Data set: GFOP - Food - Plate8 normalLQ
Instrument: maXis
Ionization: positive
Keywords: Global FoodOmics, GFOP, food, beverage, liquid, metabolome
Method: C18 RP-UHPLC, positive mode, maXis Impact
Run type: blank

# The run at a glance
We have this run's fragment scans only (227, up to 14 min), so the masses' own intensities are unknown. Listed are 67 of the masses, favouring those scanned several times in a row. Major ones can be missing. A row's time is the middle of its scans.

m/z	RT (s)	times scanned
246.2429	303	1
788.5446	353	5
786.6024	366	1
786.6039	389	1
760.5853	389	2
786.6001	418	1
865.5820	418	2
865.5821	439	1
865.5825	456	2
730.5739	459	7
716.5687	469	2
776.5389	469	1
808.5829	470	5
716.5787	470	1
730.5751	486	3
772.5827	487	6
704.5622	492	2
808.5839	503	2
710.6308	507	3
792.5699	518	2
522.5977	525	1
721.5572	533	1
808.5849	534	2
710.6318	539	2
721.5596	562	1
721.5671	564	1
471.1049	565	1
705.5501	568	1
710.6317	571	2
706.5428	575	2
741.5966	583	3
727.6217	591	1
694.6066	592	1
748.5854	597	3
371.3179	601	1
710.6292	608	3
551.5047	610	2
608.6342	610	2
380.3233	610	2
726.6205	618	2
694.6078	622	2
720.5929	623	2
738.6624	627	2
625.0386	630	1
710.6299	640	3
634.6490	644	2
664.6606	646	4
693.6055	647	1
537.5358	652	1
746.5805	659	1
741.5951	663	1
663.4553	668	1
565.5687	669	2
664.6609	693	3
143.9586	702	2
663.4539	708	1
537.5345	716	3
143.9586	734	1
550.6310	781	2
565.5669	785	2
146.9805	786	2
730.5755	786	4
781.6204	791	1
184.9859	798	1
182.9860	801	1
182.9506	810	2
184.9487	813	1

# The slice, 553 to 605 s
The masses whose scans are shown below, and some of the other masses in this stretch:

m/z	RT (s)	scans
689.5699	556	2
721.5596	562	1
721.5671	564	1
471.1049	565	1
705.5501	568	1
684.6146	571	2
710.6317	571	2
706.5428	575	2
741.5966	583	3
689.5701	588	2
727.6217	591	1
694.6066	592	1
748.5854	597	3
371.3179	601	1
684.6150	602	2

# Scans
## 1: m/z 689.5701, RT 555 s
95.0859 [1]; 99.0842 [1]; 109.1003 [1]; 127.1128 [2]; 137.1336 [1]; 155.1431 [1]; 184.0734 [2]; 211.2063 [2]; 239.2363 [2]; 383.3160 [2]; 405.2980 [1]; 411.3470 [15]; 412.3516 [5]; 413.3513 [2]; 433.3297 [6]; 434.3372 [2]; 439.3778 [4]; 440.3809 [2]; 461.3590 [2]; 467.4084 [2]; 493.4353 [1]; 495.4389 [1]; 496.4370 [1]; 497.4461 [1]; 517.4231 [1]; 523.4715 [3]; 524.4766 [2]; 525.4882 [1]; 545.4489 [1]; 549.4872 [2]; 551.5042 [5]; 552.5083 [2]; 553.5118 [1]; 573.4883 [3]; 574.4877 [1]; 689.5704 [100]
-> Likely formula C41H78O6 ([M+Na]+, ion C41H78NaO6+). (p = 0.95). Class: Glycerolipids.
Fragment ions: 95.0859: C7H11+ | 109.1003: C8H13+ | 155.1431: C10H19O+ | 211.2063: C14H27O+ | 239.2363: C16H31O+ | 383.3160: C23H43O4+ | 405.2980: C23H42NaO4+ | 411.3470: C25H47O4+ | 433.3297: C25H46NaO4+ | 461.3590: C27H50NaO4+ | 517.4231: C31H58NaO4+ | 525.4882: C33H65O4+ | 551.5042: C35H67O4+ | 689.5704: precursor

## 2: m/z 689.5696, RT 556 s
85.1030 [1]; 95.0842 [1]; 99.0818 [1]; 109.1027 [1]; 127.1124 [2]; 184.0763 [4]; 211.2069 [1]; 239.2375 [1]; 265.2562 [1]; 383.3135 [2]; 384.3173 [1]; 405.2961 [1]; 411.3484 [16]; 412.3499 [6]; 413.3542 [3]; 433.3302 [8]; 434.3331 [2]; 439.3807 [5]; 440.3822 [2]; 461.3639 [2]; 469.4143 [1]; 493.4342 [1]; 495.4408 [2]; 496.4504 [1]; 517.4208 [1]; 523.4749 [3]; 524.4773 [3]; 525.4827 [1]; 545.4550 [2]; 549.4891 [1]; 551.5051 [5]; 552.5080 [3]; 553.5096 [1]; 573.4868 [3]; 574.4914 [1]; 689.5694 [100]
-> Likely formula C41H78O6 ([M+Na]+, ion C41H78NaO6+). (p = 0.95). Class: Glycerolipids.
Fragment ions: 127.1124: C8H15O+ | 239.2375: C16H31O+ | 405.2961: C23H42NaO4+ | 411.3484: C25H47O4+ | 433.3302: C25H46NaO4+ | 517.4208: C31H58NaO4+ | 545.4550: C33H62NaO4+ | 549.4891: C35H65O4+ | 551.5051: C35H67O4+ | 573.4868: C35H66NaO4+ | 689.5694: precursor

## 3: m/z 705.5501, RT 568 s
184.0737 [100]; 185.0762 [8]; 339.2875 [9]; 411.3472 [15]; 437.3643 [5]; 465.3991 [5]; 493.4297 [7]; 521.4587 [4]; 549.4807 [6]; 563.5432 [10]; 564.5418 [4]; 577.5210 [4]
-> Ion formula probably C38H78N2O7P+. (p = 0.74).
Fragment ions: 339.2875: C21H39O3+ | 411.3472: C25H47O4+ | 437.3643: C27H49O4+

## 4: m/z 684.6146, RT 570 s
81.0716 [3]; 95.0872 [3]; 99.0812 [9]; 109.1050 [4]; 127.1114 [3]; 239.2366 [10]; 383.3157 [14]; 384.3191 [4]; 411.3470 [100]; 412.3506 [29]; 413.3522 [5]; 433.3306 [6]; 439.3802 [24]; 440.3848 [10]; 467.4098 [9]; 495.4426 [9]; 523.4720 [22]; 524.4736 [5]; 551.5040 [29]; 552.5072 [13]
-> Lipid: TG 38:0 (C41H78O6, [M+NH4]+). Sum composition; the individual chains are not resolved.
Fragment ions: 99.0812: C6H11O+ | 239.2366: C16H31O+ | 383.3157: C23H43O4+ | 411.3470: C25H47O4+ | 439.3802: C27H51O4+ | 467.4098: C29H55O4+ | 495.4426: C31H59O4+ | 523.4720: C33H63O4+ | 551.5040: C35H67O4+

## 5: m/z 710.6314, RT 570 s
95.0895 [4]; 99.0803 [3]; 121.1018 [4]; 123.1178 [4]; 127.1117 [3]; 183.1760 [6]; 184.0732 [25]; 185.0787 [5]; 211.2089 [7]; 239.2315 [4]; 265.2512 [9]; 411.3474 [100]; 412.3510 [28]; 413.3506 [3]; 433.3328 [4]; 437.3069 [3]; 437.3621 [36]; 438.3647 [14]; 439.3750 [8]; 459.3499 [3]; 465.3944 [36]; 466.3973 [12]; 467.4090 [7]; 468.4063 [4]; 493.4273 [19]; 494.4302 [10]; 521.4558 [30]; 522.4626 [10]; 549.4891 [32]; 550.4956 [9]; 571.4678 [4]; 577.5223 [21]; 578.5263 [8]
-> Ion formula C43H84NO6+; adduct and structure open. (p = 1.00). Class: Glycerolipids.
Fragment ions: 121.1018: C9H13+ | 265.2512: C18H33O+ | 411.3474: C25H47O4+ | 437.3621: C27H49O4+ | 465.3944: C29H53O4+ | 467.4090: C29H55O4+ | 493.4273: C31H57O4+ | 521.4558: C33H61O4+ | 549.4891: C35H65O4+ | 577.5223: C40H67NO+•

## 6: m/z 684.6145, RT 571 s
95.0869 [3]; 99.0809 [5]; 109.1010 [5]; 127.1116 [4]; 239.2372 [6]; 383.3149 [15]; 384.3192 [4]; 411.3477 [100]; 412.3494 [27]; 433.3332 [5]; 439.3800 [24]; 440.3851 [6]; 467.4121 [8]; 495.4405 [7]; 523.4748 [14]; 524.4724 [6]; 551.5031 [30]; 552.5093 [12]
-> Lipid: TG 38:0 (C41H78O6, [M+NH4]+). Sum composition; the individual chains are not resolved.
Fragment ions: 99.0809: C6H11O+ | 109.1010: C8H13+ | 127.1116: C8H15O+ | 239.2372: C16H31O+ | 383.3149: C23H43O4+ | 411.3477: C25H47O4+ | 439.3800: C27H51O4+ | 495.4405: C31H59O4+ | 551.5031: C35H67O4+

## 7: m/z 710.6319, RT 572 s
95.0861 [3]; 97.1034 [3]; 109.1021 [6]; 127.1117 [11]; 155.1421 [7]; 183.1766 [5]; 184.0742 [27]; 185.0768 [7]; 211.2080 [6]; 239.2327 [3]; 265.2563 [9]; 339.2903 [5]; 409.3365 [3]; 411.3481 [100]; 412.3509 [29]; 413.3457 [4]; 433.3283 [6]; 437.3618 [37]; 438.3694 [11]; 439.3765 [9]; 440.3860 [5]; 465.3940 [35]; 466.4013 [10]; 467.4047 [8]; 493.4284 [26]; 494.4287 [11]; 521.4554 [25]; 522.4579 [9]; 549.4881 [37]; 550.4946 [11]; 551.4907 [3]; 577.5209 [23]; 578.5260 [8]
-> Lipid: TG 40:1 (C43H80O6, [M+NH4]+).
Fragment ions: 109.1021: C8H13+ | 127.1117: C8H15O+ | 155.1421: C10H19O+ | 339.2903: C21H39O3+ | 411.3481: C25H47O4+ | 437.3618: C27H49O4+ | 439.3765: C27H51O4+ | 465.3940: C29H53O4+ | 521.4554: C33H61O4+ | 549.4881: C35H65O4+ | 577.5209: C37H69O4+

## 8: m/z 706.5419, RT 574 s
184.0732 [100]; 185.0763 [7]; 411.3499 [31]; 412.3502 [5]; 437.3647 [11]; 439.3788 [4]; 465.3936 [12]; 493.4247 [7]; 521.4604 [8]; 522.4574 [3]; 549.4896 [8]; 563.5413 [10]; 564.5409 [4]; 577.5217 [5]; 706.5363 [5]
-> phosphatidylcholine; PC 30:0; C38H76NO8P; [M+H]+.
Fragment ions: 437.3647: C27H49O4+ | 439.3788: C27H51O4+ | 465.3936: C29H53O4+ | 493.4247: C31H57O4+ | 549.4896: C35H65O4+ | 563.5413: C37H71O3+ | 577.5217: C37H69O4+ | 706.5363: precursor

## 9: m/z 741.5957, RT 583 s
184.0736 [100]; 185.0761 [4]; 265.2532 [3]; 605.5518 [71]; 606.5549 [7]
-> Precursor ion composition C42H82N2O6P+; no structure assigned.

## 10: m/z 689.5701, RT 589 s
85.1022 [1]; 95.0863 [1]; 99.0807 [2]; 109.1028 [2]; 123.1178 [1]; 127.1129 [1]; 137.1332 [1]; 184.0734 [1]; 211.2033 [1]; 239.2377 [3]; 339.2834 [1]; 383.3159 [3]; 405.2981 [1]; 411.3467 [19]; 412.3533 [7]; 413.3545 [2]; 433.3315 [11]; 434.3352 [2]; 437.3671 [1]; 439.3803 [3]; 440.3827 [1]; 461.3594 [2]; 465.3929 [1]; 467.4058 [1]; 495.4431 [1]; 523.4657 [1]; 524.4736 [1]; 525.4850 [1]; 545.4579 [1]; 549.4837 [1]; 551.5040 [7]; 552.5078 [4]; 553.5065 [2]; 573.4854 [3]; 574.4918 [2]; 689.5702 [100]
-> Likely formula C41H78O6 ([M+Na]+, ion C41H78NaO6+). (p = 0.97). Class: Glycerolipids.
Fragment ions: 95.0863: C7H11+ | 99.0807: C6H11O+ | 123.1178: C9H15+ | 239.2377: C16H31O+ | 383.3159: C23H43O4+ | 405.2981: C23H42NaO4+ | 411.3467: C25H47O4+ | 439.3803: C27H51O4+ | 461.3594: C27H50NaO4+ | 467.4058: C27H56NaO4+ | 495.4431: C31H59O4+ | 549.4837: C33H66NaO4+ | 551.5040: C35H67O4+ | 573.4854: C35H66NaO4+ | 689.5702: precursor

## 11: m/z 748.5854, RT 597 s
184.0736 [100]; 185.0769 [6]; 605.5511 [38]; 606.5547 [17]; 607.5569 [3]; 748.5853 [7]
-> Fragments are those of a phosphatidylcholine. Mass fits PC 33:0, C41H82NO8P, as [M+H]+.
Fragment ions: 605.5511: C39H73O4+ | 748.5853: precursor

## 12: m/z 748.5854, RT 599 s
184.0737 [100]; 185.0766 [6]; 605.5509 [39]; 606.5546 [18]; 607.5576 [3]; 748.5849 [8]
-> Level 3: PC 33:0 | C41H82NO8P | [M+H]+.
Fragment ions: 605.5509: C39H73O4+ | 748.5849: precursor

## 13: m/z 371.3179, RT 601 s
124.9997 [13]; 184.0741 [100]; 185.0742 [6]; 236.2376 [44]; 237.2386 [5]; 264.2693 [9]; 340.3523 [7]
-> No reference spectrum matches. Candidate ion formulas, none certain: C23H39N4+, score 0.42.

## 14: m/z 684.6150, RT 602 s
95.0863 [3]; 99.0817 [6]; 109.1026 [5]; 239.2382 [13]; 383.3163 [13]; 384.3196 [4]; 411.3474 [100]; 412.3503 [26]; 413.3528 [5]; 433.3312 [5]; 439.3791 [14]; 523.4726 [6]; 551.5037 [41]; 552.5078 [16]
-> [M+NH4]+ of TG 38:0, C41H78O6 (rule-based lipid annotation).
Fragment ions: 383.3163: C23H43O4+ | 411.3474: C25H47O4+ | 439.3791: C27H51O4+ | 523.4726: C33H63O4+ | 551.5037: C35H67O4+

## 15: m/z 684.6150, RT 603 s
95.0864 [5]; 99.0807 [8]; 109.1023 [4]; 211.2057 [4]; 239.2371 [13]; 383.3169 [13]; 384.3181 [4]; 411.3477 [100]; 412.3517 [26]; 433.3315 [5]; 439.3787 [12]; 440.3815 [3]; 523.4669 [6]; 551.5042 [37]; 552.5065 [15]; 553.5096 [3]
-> [M+NH4]+ of TG 38:0, C41H78O6 (rule-based lipid annotation).
Fragment ions: 95.0864: C7H11+ | 99.0807: C6H11O+ | 239.2371: C16H31O+ | 383.3169: C23H43O4+ | 411.3477: C25H47O4+ | 439.3787: C27H51O4+ | 551.5042: C35H67O4+

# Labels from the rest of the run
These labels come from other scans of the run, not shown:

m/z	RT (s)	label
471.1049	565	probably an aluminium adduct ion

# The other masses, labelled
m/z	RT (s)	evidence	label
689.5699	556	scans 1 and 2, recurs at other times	probably C41H78O6 [M+Na]+ (perhaps background, or a peak's tail)
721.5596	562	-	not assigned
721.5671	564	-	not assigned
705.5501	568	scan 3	tentatively C38H78N2O7P+
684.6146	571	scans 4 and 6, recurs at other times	TG 38:0, C41H78O6 [M+NH4]+ (perhaps background, or a peak's tail)
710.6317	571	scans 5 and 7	TG 40:1, C43H80O6 [M+NH4]+
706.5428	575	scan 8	PC 30:0, C38H76NO8P [M+H]+
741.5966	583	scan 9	C42H82N2O6P+
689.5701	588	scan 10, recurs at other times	probably C41H78O6 [M+Na]+ (perhaps background, or a peak's tail)
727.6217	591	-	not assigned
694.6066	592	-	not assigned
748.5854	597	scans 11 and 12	PC 33:0, C41H82NO8P [M+H]+
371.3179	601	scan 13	not assigned
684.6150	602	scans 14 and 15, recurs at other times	TG 38:0, C41H78O6 [M+NH4]+ (perhaps background, or a peak's tail)